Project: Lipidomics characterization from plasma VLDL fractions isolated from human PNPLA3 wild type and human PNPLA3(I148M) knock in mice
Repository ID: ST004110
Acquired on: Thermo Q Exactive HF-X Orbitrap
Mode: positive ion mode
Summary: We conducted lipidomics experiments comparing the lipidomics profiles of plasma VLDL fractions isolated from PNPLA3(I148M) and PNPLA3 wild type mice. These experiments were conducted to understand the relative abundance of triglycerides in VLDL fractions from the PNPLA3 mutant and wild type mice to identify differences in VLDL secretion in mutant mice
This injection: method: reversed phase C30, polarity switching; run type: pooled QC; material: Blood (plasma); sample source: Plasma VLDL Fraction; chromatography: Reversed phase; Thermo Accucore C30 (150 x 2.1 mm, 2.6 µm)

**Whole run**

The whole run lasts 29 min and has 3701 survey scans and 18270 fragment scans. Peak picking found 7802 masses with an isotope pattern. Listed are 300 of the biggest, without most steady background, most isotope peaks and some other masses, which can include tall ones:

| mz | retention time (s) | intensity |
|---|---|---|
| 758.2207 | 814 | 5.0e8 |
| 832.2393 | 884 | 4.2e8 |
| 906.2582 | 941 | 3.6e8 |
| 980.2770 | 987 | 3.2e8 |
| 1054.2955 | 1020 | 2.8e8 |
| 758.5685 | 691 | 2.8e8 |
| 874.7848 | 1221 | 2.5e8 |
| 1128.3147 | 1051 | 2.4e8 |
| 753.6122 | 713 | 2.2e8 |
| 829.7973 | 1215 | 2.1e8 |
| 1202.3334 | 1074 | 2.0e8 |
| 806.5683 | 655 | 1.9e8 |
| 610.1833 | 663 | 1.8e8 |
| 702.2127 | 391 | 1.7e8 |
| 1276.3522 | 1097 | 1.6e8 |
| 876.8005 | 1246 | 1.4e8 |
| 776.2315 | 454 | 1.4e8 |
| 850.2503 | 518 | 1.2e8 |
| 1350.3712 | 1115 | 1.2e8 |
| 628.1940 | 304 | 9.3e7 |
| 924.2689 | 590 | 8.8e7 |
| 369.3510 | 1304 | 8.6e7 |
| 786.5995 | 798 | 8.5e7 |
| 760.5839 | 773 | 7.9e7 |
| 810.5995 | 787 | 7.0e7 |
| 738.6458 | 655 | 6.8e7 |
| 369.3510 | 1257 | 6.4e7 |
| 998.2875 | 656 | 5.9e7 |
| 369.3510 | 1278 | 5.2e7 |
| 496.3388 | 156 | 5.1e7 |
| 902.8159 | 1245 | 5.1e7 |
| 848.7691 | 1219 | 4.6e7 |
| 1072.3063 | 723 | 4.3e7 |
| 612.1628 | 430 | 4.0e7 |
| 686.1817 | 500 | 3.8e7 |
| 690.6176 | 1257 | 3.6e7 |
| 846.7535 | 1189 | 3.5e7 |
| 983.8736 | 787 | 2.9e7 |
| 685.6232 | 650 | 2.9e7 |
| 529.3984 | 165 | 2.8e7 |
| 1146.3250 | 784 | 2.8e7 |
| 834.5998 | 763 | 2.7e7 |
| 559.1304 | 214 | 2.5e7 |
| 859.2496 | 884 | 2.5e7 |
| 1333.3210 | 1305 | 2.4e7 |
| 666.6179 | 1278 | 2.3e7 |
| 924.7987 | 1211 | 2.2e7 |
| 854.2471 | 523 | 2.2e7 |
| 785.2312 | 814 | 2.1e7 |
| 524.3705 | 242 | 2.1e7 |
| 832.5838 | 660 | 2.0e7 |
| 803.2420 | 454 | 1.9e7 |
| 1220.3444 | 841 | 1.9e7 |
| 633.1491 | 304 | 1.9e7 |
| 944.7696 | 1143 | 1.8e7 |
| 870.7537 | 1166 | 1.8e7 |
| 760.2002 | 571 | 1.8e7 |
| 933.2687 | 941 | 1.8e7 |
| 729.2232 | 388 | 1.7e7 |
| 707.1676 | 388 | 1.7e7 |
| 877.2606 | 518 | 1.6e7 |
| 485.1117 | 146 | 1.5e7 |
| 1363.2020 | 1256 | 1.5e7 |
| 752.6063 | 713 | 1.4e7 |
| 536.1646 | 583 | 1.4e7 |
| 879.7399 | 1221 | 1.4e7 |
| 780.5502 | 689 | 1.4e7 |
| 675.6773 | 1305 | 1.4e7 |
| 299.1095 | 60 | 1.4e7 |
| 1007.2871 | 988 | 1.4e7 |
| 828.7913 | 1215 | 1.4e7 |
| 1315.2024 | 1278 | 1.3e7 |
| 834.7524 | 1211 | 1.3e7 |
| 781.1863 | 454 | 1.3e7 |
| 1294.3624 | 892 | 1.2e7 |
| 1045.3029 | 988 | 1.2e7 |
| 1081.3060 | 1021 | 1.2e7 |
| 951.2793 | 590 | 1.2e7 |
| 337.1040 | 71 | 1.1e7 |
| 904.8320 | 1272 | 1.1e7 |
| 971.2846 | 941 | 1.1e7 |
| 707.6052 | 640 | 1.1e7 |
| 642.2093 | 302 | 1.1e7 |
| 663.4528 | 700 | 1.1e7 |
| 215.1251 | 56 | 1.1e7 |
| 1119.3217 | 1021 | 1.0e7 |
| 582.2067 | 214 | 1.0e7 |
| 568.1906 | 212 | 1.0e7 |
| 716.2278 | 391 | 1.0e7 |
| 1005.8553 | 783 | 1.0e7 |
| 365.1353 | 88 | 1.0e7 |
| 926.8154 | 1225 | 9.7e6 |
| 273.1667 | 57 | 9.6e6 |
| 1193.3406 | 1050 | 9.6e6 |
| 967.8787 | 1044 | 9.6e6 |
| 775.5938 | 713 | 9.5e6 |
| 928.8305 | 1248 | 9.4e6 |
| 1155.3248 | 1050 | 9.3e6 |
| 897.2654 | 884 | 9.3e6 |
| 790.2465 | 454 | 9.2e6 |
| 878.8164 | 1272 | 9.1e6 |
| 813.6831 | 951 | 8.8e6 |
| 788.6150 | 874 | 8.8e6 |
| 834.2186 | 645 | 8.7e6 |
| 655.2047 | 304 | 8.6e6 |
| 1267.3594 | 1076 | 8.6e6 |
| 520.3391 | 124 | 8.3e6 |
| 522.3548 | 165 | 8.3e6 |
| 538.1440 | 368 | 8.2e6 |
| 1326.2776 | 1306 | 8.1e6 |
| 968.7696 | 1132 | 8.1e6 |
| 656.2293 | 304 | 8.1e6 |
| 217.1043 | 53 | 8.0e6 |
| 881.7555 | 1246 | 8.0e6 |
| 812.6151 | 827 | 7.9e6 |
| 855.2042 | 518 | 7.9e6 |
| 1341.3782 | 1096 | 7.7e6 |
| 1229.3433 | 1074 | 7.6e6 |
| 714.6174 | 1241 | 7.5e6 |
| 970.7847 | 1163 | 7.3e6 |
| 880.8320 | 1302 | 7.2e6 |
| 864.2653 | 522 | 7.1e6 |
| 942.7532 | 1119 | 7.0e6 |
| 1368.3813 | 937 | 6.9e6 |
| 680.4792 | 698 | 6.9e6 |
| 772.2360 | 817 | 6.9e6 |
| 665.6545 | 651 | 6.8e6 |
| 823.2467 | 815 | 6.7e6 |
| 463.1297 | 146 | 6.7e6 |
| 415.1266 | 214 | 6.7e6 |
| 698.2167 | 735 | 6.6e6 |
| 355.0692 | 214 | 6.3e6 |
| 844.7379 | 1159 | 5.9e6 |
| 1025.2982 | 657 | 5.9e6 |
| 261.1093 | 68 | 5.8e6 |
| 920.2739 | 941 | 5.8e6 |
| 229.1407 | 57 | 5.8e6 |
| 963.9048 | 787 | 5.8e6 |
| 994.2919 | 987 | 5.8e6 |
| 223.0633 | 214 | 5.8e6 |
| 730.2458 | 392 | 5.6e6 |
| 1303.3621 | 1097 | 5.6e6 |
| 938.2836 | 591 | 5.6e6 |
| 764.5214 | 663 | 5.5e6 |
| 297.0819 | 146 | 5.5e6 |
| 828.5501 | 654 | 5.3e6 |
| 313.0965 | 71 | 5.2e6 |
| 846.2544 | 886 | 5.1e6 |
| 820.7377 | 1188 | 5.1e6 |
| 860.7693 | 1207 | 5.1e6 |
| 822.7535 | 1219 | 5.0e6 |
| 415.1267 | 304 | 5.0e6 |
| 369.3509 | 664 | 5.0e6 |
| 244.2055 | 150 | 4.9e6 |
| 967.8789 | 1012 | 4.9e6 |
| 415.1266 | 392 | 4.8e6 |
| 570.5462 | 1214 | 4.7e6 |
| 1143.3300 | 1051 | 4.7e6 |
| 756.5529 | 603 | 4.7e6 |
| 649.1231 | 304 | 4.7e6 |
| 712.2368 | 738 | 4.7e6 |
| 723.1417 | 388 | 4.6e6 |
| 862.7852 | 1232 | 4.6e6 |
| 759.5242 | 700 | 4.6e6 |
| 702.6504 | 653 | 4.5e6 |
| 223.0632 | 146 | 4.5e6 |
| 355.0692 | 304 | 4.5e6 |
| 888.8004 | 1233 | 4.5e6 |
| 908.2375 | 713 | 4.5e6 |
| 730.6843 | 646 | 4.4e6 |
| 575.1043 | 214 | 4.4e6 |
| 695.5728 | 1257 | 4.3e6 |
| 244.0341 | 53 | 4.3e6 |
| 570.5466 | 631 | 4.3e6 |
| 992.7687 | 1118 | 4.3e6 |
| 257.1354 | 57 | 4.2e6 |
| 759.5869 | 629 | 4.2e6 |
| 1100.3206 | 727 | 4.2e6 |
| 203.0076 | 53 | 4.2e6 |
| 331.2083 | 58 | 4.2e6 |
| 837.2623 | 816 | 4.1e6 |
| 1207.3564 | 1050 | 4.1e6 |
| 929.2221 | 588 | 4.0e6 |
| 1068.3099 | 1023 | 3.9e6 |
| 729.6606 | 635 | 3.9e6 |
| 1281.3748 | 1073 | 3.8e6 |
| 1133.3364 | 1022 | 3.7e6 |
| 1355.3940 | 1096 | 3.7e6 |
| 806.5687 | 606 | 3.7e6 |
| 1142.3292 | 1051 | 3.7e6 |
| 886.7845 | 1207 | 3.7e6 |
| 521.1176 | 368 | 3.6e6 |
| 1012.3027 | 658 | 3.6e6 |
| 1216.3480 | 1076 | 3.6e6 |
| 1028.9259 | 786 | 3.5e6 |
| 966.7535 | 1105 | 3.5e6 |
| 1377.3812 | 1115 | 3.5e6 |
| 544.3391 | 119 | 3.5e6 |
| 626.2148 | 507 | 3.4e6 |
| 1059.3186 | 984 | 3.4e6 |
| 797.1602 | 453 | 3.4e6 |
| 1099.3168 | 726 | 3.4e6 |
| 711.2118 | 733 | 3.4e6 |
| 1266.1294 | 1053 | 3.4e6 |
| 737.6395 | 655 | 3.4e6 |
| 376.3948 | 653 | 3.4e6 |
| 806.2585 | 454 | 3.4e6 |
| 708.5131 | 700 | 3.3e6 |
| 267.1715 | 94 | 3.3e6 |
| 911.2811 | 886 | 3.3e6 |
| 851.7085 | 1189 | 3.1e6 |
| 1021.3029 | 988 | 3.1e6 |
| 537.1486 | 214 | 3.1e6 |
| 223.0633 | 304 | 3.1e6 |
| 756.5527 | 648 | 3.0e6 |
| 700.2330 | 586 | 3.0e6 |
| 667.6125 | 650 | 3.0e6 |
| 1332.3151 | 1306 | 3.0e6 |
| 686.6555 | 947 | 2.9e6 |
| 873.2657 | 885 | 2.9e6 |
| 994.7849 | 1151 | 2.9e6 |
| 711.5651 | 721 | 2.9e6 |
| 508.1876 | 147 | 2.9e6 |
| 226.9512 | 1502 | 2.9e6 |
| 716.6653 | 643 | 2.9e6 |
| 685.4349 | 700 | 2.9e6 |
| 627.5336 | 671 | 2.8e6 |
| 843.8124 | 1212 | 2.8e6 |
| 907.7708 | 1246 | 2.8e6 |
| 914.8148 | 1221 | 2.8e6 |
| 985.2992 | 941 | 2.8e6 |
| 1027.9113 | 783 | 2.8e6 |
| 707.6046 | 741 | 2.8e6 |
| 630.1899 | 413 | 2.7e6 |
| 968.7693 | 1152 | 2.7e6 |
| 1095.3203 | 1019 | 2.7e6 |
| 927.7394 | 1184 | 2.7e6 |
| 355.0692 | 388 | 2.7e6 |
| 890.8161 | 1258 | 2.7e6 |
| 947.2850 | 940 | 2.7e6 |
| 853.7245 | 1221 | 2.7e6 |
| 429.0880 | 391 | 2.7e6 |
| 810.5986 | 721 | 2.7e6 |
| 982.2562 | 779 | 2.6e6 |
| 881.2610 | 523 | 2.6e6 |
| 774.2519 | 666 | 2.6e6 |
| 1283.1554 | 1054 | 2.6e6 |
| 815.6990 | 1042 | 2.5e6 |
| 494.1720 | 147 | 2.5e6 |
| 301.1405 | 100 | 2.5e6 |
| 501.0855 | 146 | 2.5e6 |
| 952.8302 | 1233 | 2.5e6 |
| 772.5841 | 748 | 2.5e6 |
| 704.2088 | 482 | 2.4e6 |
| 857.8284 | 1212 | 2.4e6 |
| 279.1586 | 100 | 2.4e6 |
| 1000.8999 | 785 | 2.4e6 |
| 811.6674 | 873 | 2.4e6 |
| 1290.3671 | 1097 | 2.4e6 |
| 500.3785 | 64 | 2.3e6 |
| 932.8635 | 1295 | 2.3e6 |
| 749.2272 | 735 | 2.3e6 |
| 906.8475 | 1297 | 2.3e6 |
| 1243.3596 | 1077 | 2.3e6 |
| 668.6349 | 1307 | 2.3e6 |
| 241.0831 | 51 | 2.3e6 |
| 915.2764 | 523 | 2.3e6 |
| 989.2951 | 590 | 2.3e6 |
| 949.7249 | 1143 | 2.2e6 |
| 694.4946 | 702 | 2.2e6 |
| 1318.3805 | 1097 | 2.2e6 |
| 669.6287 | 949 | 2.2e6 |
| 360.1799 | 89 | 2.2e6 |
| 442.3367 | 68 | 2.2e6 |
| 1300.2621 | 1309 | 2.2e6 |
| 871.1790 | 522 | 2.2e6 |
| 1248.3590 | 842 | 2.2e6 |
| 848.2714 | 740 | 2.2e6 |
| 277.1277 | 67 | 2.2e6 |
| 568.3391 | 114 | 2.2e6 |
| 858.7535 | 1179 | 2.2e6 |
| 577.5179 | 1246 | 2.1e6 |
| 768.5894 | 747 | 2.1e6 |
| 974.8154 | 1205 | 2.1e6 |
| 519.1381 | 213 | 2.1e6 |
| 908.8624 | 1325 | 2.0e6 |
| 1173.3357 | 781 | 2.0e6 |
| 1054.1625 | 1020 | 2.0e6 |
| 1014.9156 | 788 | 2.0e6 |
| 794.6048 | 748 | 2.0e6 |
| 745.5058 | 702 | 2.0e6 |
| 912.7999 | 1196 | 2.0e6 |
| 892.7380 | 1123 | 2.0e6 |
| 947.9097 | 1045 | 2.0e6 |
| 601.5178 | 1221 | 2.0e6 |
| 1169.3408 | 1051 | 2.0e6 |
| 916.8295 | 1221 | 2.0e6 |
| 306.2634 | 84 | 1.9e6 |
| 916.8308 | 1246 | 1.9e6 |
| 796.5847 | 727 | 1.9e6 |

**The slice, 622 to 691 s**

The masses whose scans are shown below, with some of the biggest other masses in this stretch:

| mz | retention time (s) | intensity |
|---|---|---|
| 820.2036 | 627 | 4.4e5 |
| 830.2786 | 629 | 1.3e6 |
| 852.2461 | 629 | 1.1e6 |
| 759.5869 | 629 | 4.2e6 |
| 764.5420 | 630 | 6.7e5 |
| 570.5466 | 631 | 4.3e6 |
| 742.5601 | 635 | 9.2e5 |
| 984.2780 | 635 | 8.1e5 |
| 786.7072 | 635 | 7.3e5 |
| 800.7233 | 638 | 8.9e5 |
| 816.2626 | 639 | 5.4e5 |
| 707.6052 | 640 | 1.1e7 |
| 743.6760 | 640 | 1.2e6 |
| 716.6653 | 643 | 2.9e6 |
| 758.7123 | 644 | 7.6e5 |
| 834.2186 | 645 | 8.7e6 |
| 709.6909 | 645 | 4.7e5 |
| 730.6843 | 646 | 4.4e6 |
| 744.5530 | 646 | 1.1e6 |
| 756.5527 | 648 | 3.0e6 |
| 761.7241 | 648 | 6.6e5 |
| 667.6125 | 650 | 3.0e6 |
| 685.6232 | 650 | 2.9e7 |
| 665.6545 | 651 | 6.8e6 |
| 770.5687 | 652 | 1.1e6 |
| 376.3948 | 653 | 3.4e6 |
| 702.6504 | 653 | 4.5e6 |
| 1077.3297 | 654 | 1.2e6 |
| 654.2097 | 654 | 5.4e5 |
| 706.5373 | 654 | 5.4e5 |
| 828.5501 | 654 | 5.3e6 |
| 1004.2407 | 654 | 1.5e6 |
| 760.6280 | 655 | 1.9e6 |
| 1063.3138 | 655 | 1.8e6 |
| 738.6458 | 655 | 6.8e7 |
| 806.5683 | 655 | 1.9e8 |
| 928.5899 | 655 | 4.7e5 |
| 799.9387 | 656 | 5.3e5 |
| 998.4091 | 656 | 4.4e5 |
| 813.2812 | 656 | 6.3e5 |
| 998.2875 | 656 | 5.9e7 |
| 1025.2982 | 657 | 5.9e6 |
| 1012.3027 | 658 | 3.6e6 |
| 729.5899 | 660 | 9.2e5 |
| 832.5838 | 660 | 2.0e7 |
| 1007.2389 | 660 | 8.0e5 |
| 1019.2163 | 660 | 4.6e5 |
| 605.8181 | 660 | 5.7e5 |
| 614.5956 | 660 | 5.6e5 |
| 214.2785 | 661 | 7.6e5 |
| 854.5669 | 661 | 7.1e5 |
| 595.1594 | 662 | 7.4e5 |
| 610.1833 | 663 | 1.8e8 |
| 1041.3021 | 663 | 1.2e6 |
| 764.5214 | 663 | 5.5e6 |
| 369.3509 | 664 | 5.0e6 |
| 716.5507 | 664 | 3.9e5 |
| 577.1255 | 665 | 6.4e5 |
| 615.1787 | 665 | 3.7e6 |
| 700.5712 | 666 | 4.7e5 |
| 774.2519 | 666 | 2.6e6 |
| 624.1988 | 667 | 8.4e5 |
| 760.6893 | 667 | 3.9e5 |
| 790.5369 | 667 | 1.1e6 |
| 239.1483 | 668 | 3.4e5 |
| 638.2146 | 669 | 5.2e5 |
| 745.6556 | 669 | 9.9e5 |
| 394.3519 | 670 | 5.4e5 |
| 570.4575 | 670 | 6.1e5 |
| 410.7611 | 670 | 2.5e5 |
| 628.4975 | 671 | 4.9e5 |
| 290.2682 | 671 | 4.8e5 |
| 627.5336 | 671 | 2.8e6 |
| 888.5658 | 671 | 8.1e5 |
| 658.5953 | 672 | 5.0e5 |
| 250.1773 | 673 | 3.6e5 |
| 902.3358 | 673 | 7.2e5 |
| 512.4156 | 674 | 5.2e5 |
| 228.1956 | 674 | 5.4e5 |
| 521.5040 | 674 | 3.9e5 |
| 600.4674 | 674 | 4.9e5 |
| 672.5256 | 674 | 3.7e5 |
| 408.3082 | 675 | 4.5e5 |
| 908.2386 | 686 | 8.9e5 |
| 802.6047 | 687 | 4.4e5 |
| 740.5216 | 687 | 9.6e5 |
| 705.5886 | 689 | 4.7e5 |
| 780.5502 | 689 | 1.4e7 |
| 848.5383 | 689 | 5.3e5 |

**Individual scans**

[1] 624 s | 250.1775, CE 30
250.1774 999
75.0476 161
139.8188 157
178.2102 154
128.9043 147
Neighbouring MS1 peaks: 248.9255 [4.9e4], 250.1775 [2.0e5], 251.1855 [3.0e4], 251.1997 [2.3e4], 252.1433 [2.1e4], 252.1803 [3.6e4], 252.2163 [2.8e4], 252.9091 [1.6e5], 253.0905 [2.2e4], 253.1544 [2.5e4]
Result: Ion formula C13H25NNaO2+; adduct and structure open. Another ion of the same compound would help confirm this.

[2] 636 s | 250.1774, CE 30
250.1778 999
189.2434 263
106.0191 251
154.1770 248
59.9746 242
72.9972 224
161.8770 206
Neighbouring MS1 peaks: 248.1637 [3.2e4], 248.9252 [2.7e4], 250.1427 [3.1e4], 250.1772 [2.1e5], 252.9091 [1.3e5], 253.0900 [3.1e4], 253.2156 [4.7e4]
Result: Ion formula C13H25NNaO2+; adduct and structure open. Another ion of the same compound would help confirm this. Some main peaks are unassigned, so the spectrum may be mixed.

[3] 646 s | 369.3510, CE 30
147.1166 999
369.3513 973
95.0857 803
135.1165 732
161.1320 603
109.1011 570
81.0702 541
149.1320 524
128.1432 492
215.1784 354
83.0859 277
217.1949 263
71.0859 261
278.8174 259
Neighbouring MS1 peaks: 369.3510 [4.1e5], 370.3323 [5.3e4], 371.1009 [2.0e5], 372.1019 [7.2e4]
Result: Ion formula C27H45+; adduct and structure open. Class: Steroids and steroid derivatives.
Structure candidates, most likely first:
  Cholestan-3-One, CC(C)CCCC(C)C1CCC2C3CCC4CC(=O)CCC4(C)C3CCC12C as [M+H-H2O]+: 14%
  5-beta-cholestan-3-beta,6-beta-diol, CC(C)CCCC(C)C1CCC2C3CC(O)C4CC(O)CCC4(C)C3CCC12C as [M+H-2H2O]+: 5%
  CC(C)CCCC(C)C1CCC2C3CCC4CC(O)CC(O)C4(C)C3CCC12C as [M+H-2H2O]+: 5%
  5alpha-Hydroxycholesterol, CC(C)CCCC(C)C1CCC2C3CCC4(O)CC(O)CCC4(C)C3CCC12C as [M+H-2H2O]+: 3%
  5beta-cholestane-3alpha,7alpha-diol, CC(C)CCCC(C)C1CCC2C3C(O)CC4CC(O)CCC4(C)C3CCC12C as [M+H-2H2O]+: 3%
  not listed: 70%
Annotated peaks:
  71.0859 = C5H11+
  81.0702 = C6H9+
  83.0859 = C6H11+
  95.0857 = C7H11+
  109.1011 = C8H13+
  135.1165 = C10H15+
  147.1166 = C11H15+
  149.1320 = C11H17+
  161.1320 = C12H17+
  217.1949 = C16H25+
  369.3513 = C27H45+ precursor

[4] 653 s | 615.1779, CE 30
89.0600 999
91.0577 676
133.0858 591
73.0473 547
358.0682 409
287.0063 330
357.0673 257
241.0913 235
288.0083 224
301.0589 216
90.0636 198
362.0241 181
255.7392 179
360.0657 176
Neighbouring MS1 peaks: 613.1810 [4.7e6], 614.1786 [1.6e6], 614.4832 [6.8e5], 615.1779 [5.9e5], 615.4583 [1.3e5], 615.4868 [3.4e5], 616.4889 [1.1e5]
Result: Small ions: 133.0858 C6H13O3+, 89.0600 C4H9O2+.

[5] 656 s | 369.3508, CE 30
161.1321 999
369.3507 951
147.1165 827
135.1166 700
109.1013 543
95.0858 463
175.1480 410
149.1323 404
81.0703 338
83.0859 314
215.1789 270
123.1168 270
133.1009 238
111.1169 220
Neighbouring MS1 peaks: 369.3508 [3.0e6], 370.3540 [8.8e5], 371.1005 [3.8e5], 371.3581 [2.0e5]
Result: Ion formula C27H45+; adduct and structure open.
Annotated peaks:
  81.0703 = C6H9+
  83.0859 = C6H11+
  95.0858 = C7H11+
  109.1013 = C8H13+
  111.1169 = C8H15+
  123.1168 = C9H15+
  133.1009 = C10H13+
  135.1166 = C10H15+
  147.1165 = C11H15+
  149.1323 = C11H17+
  161.1321 = C12H17+
  175.1480 = C13H19+
  215.1789 = C16H23+
  369.3507 = C27H45+ precursor

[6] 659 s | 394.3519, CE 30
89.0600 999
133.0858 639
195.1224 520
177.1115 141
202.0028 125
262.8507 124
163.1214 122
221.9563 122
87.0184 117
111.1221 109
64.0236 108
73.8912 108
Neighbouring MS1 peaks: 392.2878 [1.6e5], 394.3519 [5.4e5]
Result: C21H48NO5+; most likely C21H44O5 as [M+NH4]+. No structure assigned. Class: Organooxygen compounds.
Structure candidates for C21H44O5 [M+NH4]+, most likely first:
  2-[2-[2-(2-tridecoxyethoxy)ethoxy]ethoxy]ethanol, CCCCCCCCCCCCCOCCOCCOCCOCCO: 16%
  CCCCCCCCCCCC(C)OCCOCCOCCOCCO (in silico): 3%
  not listed: 81%
Annotated peaks:
  195.1224 = C8H19O5+

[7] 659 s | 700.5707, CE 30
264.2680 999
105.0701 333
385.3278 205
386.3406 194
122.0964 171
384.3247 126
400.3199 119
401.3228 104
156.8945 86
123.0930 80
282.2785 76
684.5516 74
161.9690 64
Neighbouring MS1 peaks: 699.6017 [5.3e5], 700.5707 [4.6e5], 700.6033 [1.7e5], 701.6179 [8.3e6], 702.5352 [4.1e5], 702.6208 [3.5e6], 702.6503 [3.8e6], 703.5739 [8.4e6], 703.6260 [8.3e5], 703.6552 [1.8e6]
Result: hexosylceramide; HexCer 18:1;O2/16:0; C40H77NO8; [M+H]+.
Annotated peaks:
  105.0701 = C8H9+
  122.0964 = C8H12N+
  264.2680 = C18H34N+
  282.2785 = C18H36NO+

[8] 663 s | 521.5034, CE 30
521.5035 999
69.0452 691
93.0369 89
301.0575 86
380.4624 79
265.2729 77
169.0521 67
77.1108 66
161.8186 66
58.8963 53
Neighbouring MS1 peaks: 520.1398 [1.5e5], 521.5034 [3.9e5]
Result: Ranked ion formulas (unconfirmed): C33H65N2O2+, score 0.34. Small ions: 69.0452 C3H5N2+.

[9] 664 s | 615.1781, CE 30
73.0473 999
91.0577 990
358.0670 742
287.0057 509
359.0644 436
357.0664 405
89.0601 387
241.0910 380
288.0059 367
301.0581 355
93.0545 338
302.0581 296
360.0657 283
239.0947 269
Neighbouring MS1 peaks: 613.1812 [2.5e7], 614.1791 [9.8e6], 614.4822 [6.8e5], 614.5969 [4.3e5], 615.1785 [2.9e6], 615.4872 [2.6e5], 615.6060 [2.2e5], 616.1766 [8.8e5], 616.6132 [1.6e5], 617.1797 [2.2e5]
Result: Small ions: 93.0545 C3H9O3+, 89.0601 C4H9O2+.

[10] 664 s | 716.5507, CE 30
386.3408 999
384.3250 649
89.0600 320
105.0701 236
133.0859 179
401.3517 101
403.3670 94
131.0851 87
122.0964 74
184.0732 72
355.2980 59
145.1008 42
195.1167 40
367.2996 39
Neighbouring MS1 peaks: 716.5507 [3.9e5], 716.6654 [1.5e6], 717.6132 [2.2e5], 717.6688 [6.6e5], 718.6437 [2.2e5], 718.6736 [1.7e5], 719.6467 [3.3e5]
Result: Small ions: 133.0859 C6H13O3+, 122.0964 C8H12N+, 105.0701 C8H9+, 89.0600 C4H9O2+. The spectrum may be mixed.

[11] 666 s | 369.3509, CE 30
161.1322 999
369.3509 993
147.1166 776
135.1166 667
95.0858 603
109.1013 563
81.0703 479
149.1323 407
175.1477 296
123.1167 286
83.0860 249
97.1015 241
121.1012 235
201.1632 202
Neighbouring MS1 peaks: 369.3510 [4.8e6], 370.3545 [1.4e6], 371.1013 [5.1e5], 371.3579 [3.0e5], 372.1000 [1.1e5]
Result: Ion formula C27H45+; adduct and structure open. Class: Steroids and steroid derivatives.
Annotated peaks:
  81.0703 = C6H9+
  83.0860 = C6H11+
  95.0858 = C7H11+
  97.1015 = C7H13+
  109.1013 = C8H13+
  121.1012 = C9H13+
  123.1167 = C9H15+
  135.1166 = C10H15+
  147.1166 = C11H15+
  149.1323 = C11H17+
  161.1322 = C12H17+
  175.1477 = C13H19+
  201.1632 = C15H21+
  369.3509 = C27H45+ precursor

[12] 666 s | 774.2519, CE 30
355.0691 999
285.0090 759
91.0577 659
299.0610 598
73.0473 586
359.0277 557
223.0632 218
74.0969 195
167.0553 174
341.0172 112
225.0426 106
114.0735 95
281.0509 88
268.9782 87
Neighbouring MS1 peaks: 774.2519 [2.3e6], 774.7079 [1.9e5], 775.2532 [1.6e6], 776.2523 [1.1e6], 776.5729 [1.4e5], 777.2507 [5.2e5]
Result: Reads as siloxane background ion.

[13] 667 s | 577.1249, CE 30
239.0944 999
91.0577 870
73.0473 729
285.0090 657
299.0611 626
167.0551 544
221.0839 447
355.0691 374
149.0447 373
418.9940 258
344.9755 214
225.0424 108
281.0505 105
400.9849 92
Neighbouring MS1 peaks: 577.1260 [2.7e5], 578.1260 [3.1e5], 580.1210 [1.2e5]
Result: Small ions: 149.0447 C5H9O5+.

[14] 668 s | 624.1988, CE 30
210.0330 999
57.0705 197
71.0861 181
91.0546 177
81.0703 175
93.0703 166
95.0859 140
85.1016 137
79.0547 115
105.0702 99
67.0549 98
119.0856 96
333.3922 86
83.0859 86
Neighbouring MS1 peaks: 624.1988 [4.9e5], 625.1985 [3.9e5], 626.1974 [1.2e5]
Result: Small ions: 119.0856 C9H11+, 105.0702 C8H9+, 95.0859 C7H11+, 93.0703 C7H9+, 91.0546 C7H7+, 85.1016 C6H13+, 83.0859 C6H11+, 81.0703 C6H9+, 79.0547 C6H7+, 71.0861 C5H11+.

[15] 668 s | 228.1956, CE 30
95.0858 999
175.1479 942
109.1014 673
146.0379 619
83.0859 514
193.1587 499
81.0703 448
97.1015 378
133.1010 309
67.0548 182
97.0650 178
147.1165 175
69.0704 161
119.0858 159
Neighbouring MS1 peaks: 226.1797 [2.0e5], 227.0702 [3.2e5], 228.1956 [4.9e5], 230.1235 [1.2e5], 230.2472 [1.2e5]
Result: Ion formula C13H26NO2+; adduct and structure open. Class: Fatty Acyls.
Annotated peaks:
  67.0548 = C5H7+
  69.0704 = C5H9+
  81.0703 = C6H9+
  83.0859 = C6H11+
  95.0858 = C7H11+
  97.0650 = C6H9O+
  97.1015 = C7H13+
  109.1014 = C8H13+
  119.0858 = C9H11+
  133.1010 = C10H13+
  147.1165 = C11H15+
  175.1479 = C13H19+
  193.1587 = C13H21O+

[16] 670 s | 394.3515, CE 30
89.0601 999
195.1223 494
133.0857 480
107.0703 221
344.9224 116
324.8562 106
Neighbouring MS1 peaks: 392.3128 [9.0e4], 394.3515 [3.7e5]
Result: C21H48NO5+; most likely C21H44O5 as [M+NH4]+. No structure assigned.
Structure candidates for C21H44O5 [M+NH4]+, most likely first:
  2-[2-[2-(2-tridecoxyethoxy)ethoxy]ethoxy]ethanol, CCCCCCCCCCCCCOCCOCCOCCOCCO: 9%
  2-[2-[2-(2-tridecan-7-yloxyethoxy)ethoxy]ethoxy]ethanol, CCCCCCC(CCCCCC)OCCOCCOCCOCCO: 6%
  CCCCCCCCCCCC(C)OCCOCCOCCOCCO (in silico): 4%
  not listed: 81%
Annotated peaks:
  107.0703 = C4H11O3+
  195.1223 = C8H19O5+

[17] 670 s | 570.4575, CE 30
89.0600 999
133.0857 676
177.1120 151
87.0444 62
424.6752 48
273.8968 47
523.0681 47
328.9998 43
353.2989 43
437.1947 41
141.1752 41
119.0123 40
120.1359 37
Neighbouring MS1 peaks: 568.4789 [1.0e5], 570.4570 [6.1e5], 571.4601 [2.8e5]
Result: C29H64NO9+; most likely C29H60O9 as [M+NH4]+. No structure assigned. Class: Organooxygen compounds.
Structure candidates for C29H60O9 [M+NH4]+, most likely first:
  CCCCCCCCCCCC(C)OCCOCCOCCOCCOCCOCCOCCOCCO: 26%
  CCCCCCCCCCCCCOCCOCCOCCOCCOCCOCCOCCOCCO: 14%
  CCCCCCCCCCC(CC)OCCOCCOCCOCCOCCOCCOCCOCCO (in silico): 4%
  CCCCCCC(CCCCCC)OCCOCCOCCOCCOCCOCCOCCOCCO (in silico): 3%
  not listed: 53%
Annotated peaks:
  87.0444 = C4H7O2+
  89.0600 = C4H9O2+
  133.0857 = C6H13O3+
  177.1120 = C8H17O4+

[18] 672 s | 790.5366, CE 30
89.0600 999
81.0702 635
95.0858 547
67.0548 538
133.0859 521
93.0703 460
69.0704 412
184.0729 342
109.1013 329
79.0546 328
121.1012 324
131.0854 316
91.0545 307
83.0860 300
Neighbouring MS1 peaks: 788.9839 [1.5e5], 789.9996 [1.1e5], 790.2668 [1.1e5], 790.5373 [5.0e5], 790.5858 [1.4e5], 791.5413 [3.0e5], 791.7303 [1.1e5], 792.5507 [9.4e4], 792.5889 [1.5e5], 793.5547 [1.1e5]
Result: Best ion formula, uncertain: C45H77NO8P+.
Annotated peaks:
  67.0548 = C5H7+
  69.0704 = C5H9+
  79.0546 = C6H7+
  81.0702 = C6H9+
  83.0860 = C6H11+
  91.0545 = C7H7+
  93.0703 = C7H9+
  95.0858 = C7H11+
  109.1013 = C8H13+
  121.1012 = C9H13+
  131.0854 = C10H11+
  184.0729 = C5H15NO4P+

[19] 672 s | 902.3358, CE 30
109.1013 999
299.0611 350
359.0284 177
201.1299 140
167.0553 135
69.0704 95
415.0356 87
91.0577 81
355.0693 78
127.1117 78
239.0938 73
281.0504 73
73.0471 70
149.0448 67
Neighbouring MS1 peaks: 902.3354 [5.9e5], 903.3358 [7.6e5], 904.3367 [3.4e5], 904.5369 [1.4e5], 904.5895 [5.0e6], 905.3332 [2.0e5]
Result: Small ions: 149.0448 C5H9O5+, 127.1117 C8H15O+, 109.1013 C8H13+, 69.0704 C5H9+.

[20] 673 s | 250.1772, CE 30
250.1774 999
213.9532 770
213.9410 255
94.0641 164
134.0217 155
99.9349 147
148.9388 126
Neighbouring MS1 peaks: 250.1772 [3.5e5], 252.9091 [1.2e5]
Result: Ion formula C13H25NNaO2+; adduct and structure open. Another ion of the same compound would help confirm this.

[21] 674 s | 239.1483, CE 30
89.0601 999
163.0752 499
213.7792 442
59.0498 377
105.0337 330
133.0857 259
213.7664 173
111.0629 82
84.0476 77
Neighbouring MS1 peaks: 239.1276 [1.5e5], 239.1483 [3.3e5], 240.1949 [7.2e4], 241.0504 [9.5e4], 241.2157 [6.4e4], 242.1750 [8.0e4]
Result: C10H23O6+; most likely C10H22O6 as [M+H]+. No structure assigned. Class: Organooxygen compounds.
Annotated peaks:
  59.0498 = C3H7O+
  89.0601 = C4H9O2+
  105.0337 = C7H5O+
  133.0857 = C6H13O3+

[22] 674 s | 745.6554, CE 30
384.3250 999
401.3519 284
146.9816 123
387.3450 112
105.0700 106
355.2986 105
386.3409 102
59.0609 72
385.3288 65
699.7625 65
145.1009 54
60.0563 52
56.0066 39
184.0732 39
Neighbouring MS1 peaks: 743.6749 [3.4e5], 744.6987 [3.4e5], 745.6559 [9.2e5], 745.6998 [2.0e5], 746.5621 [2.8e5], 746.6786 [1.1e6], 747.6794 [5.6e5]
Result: Small ions: 145.1009 C11H13+, 105.0700 C8H9+, 59.0609 C2H7N2+.

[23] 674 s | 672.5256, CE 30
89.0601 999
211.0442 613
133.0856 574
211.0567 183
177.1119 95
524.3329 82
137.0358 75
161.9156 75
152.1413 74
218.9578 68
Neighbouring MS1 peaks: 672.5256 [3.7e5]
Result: Tentatively CCCCCCCCCCCCCCOCCOCCOCCOCCOCCOCCOCCOCCOCCOCCO or a related isomer (C34H70O11, [M+NH4]+). Class: Organooxygen compounds.
Structure candidates for C34H70O11 [M+NH4]+, most likely first:
  CCCCCCCCCCCCCCOCCOCCOCCOCCOCCOCCOCCOCCOCCOCCO: 37%
  not listed: 63%
Annotated peaks:
  89.0601 = C4H9O2+
  133.0856 = C6H13O3+
  177.1119 = C8H17O4+
  211.0442 = C6H11O8+

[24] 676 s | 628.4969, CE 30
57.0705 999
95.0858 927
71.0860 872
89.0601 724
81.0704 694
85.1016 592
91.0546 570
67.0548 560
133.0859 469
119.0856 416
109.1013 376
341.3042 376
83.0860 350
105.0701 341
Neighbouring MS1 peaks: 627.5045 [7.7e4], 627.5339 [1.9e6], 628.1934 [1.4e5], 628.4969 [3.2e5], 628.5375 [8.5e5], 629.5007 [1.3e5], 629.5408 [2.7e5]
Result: C32H70NO10+; most likely C32H66O10 as [M+NH4]+. No structure assigned. A better scan would help confirm this. The spectrum may be mixed.
Structure candidates for C32H66O10 [M+NH4]+, most likely first:
  CCCCCCCCCCCCCCOCCOCCOCCOCCOCCOCCOCCOCCOCCO: 28%
  CCCCCCCOCCOCCOCCOCCOCCOCCOCCOCCOCCOCCCCCCC: 6%
  not listed: 66%
Annotated peaks:
  57.0705 = C4H9+
  67.0548 = C5H7+
  71.0860 = C5H11+
  81.0704 = C6H9+
  83.0860 = C6H11+
  85.1016 = C6H13+
  89.0601 = C4H9O2+
  91.0546 = C7H7+
  95.0858 = C7H11+
  105.0701 = C8H9+
  109.1013 = C8H13+
  119.0856 = C9H11+
  133.0859 = C6H13O3+

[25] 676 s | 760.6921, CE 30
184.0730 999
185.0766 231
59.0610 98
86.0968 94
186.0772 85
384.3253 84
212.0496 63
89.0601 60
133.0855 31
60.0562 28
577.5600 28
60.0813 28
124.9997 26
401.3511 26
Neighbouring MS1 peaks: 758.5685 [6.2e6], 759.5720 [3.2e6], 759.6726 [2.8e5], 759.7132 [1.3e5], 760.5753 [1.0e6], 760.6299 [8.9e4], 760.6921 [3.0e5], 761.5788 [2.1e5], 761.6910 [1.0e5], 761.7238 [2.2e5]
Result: Small ions: 89.0601 C4H9O2+, 86.0968 C5H12N+. The spectrum may be mixed.

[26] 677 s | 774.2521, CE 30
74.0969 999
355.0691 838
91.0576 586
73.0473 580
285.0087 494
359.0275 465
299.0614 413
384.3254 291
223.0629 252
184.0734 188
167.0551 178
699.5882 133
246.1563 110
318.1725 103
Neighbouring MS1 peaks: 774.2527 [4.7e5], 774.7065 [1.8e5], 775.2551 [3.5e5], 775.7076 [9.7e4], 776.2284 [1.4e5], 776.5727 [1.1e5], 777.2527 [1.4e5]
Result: Reads as siloxane background ion.

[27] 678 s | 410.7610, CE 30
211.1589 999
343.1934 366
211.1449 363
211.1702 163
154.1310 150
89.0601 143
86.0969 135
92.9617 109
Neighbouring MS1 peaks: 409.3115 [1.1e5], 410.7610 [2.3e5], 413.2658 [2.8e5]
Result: Small ions: 89.0601 C4H9O2+, 86.0969 C5H12N+.

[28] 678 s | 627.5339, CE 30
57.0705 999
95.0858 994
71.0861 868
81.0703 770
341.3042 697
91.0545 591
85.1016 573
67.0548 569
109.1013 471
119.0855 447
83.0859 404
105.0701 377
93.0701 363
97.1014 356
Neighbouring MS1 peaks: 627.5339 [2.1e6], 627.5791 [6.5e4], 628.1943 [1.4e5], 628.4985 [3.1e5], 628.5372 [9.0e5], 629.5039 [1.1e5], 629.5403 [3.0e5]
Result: Best ion formula, uncertain: C41H71O4+.
Annotated peaks:
  57.0705 = C4H9+
  67.0548 = C5H7+
  71.0861 = C5H11+
  81.0703 = C6H9+
  83.0859 = C6H11+
  85.1016 = C6H13+
  91.0545 = C7H7+
  93.0701 = C7H9+
  95.0858 = C7H11+
  97.1014 = C7H13+
  105.0701 = C8H9+
  109.1013 = C8H13+
  119.0855 = C9H11+

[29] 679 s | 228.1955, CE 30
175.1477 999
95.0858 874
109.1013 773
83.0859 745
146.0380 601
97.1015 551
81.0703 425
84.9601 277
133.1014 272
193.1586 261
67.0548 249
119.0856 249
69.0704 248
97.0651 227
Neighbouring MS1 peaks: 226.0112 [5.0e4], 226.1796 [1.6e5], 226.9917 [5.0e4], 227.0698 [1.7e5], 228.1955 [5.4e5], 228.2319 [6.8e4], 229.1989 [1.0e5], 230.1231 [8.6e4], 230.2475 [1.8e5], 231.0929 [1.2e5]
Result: Ion formula C13H26NO2+; adduct and structure open.
Annotated peaks:
  67.0548 = C5H7+
  69.0704 = C5H9+
  81.0703 = C6H9+
  83.0859 = C6H11+
  95.0858 = C7H11+
  97.0651 = C6H9O+
  97.1015 = C7H13+
  109.1013 = C8H13+
  119.0856 = C9H11+
  133.1014 = C10H13+
  175.1477 = C13H19+
  193.1586 = C13H21O+

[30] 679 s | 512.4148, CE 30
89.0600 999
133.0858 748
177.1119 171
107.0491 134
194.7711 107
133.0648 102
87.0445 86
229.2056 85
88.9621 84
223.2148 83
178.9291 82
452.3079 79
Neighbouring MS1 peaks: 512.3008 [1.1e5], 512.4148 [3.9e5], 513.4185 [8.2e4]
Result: Tentatively Dodecylheptaglycol, CCCCCCCCCCCCOCCOCCOCCOCCOCCOCCOCCO or a related isomer (C26H54O8, [M+NH4]+). A better scan would help confirm this.
Annotated peaks:
  87.0445 = C4H7O2+
  89.0600 = C4H9O2+
  107.0491 = C7H7O+
  133.0648 = C9H9O+
  133.0858 = C6H13O3+
  177.1119 = C8H17O4+

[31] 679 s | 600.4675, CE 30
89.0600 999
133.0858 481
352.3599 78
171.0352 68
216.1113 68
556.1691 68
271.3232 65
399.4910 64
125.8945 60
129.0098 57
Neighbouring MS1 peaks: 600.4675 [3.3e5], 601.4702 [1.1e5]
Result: Tentatively Polidocanol, CCCCCCCCCCCCOCCOCCOCCOCCOCCOCCOCCOCCOCCO or a related isomer (C30H62O10, [M+NH4]+).
Annotated peaks:
  89.0600 = C4H9O2+
  133.0858 = C6H13O3+

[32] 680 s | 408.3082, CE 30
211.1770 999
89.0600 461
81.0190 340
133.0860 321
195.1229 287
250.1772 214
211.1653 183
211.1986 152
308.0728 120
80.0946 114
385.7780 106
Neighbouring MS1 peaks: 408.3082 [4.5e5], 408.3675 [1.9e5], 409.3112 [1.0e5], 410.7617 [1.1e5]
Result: Small ions: 133.0860 C6H13O3+, 89.0600 C4H9O2+.

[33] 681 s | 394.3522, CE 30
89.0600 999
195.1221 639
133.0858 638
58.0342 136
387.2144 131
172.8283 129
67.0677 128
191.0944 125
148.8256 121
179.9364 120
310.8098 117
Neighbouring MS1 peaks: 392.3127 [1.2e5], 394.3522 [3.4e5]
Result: C21H48NO5+; most likely C21H44O5 as [M+NH4]+. No structure assigned. Class: Organooxygen compounds.
Structure candidates for C21H44O5 [M+NH4]+, most likely first:
  2-[2-[2-(2-tridecoxyethoxy)ethoxy]ethoxy]ethanol, CCCCCCCCCCCCCOCCOCCOCCOCCO: 9%
  2-[2-[2-(2-tridecan-7-yloxyethoxy)ethoxy]ethoxy]ethanol, CCCCCCC(CCCCCC)OCCOCCOCCOCCO: 6%
  CCCCCCCCCCCC(C)OCCOCCOCCOCCO (in silico): 4%
  not listed: 81%
Annotated peaks:
  195.1221 = C8H19O5+

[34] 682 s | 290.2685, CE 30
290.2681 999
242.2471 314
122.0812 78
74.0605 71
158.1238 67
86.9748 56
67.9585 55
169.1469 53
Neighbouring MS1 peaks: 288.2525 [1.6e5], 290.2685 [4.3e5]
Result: C16H36NO3+; most likely C16H35NO3 as [M+H]+. No structure assigned.

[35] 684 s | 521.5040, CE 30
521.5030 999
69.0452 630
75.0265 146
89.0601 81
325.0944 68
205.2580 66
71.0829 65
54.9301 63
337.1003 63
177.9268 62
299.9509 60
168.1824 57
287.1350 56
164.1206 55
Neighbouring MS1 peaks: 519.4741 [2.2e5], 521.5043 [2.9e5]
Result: Ranked ion formulas (unconfirmed): C33H65N2O2+, score 0.17. Small ions: 89.0601 C4H9O2+, 69.0452 C3H5N2+.

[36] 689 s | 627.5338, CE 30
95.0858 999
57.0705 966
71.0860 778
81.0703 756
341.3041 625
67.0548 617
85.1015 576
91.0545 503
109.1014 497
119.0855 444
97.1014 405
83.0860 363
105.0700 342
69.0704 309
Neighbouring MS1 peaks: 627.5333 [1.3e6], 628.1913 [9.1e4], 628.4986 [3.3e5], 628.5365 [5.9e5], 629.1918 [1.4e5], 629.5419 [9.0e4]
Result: Best ion formula, uncertain: C41H71O4+.
Annotated peaks:
  57.0705 = C4H9+
  67.0548 = C5H7+
  69.0704 = C5H9+
  71.0860 = C5H11+
  81.0703 = C6H9+
  83.0860 = C6H11+
  85.1015 = C6H13+
  91.0545 = C7H7+
  95.0858 = C7H11+
  97.1014 = C7H13+
  105.0700 = C8H9+
  109.1014 = C8H13+
  119.0855 = C9H11+

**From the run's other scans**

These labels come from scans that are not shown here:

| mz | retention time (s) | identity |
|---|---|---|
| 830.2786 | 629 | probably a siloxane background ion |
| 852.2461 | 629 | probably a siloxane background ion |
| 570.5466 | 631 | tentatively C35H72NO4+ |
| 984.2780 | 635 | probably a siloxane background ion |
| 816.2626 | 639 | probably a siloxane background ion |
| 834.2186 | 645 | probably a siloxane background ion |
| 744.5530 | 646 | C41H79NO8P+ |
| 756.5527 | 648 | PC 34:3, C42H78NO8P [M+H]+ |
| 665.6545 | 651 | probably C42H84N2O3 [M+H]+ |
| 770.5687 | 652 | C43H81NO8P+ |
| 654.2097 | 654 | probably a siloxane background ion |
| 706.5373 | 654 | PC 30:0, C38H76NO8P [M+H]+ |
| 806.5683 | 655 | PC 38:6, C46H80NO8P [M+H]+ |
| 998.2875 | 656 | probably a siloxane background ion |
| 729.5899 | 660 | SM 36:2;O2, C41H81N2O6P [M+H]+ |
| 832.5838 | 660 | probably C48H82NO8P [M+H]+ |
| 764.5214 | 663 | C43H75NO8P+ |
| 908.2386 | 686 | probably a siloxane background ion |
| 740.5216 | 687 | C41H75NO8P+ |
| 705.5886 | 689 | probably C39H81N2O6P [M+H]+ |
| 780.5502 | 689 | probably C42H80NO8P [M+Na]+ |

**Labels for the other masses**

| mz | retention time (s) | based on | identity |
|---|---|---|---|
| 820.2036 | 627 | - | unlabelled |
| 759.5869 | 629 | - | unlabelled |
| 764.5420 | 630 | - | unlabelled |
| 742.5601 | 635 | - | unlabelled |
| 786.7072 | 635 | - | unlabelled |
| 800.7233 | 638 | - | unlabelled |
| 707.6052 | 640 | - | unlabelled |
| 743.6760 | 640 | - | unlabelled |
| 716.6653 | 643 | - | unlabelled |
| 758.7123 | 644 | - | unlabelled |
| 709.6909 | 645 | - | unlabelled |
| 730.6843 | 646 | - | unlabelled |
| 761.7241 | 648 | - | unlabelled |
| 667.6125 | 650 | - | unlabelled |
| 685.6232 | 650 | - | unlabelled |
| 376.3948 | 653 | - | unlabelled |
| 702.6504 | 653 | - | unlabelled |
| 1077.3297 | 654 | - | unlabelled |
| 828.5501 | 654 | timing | probably [M+Na]+ of the molecule that gives 806.5683 (PC 38:6) |
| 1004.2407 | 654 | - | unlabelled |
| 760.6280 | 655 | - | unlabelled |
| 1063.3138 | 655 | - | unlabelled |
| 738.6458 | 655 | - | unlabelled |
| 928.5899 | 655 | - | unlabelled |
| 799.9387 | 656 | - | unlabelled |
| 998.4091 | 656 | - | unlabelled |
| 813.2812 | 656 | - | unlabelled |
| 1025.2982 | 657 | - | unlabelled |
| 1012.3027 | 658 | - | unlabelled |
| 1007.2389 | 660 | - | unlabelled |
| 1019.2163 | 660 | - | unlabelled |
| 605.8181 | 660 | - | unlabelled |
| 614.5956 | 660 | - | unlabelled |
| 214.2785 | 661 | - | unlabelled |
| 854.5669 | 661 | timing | probably [M+Na]+ of the molecule that gives 832.5838 (C48H82NO8P) |
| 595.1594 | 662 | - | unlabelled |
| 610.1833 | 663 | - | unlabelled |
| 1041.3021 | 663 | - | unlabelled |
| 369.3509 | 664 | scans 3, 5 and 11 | C27H45+ |
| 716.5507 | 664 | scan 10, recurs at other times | unlabelled (perhaps background, or a peak's tail) |
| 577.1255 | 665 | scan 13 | unlabelled |
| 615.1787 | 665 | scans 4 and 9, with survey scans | probably an isotope peak of 614.1793 |
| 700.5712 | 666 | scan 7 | HexCer 18:1;O2/16:0, C40H77NO8 [M+H]+ |
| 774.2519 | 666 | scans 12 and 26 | probably a siloxane background ion |
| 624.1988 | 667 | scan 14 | unlabelled |
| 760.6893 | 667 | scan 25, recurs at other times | unlabelled (perhaps background, or a peak's tail) |
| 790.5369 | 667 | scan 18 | tentatively C45H77NO8P+ |
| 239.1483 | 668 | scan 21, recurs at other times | probably C10H22O6 [M+H]+ (perhaps background, or a peak's tail) |
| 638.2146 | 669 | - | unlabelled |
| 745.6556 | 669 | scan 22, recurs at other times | unlabelled (perhaps background, or a peak's tail) |
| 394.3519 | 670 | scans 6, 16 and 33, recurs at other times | probably C21H44O5 [M+NH4]+ (perhaps background, or a peak's tail) |
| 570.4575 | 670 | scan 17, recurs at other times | probably C29H60O9 [M+NH4]+ (perhaps background, or a peak's tail) |
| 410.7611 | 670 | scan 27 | unlabelled |
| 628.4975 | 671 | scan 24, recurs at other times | probably C32H66O10 [M+NH4]+ (the spectrum may be mixed) (perhaps background, or a peak's tail) |
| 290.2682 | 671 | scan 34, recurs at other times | probably C16H35NO3 [M+H]+ (perhaps background, or a peak's tail) |
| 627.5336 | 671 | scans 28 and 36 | tentatively C41H71O4+ |
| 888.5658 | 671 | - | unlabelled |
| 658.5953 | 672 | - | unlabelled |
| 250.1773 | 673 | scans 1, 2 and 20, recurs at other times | probably C13H25NNaO2+ (perhaps background, or a peak's tail) |
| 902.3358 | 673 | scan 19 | unlabelled |
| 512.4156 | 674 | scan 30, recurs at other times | tentatively Dodecylheptaglycol or an isomer, C26H54O8 [M+NH4]+, usually a lab contaminant (perhaps background, or a peak's tail) |
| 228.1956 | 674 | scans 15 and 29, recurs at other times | C13H26NO2+ (perhaps background, or a peak's tail) |
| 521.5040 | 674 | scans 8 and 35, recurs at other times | unlabelled (perhaps background, or a peak's tail) |
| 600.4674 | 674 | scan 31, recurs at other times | tentatively Polidocanol or an isomer, C30H62O10 [M+NH4]+, usually a lab contaminant (perhaps background, or a peak's tail) |
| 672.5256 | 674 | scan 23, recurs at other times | tentatively CCCCCCCCCCCCCCOCCOCCOCCOCCOCCOCCOCCOCCOCCOCCO or an isomer, C34H70O11 [M+NH4]+, usually a lab contaminant (perhaps background, or a peak's tail) |
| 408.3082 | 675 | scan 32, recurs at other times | unlabelled (perhaps background, or a peak's tail) |
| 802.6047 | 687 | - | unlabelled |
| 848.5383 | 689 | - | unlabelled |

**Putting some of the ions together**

- At 655 s, 2 masses probably come from one molecule, PC 38:6 (C46H80NO8P): 806.5683 [M+H]+ and 828.5501 [M+Na]+.
- At 660 s, 2 masses probably come from one molecule, C48H82NO8P: 832.5838 [M+H]+ and 854.5669 [M+Na]+.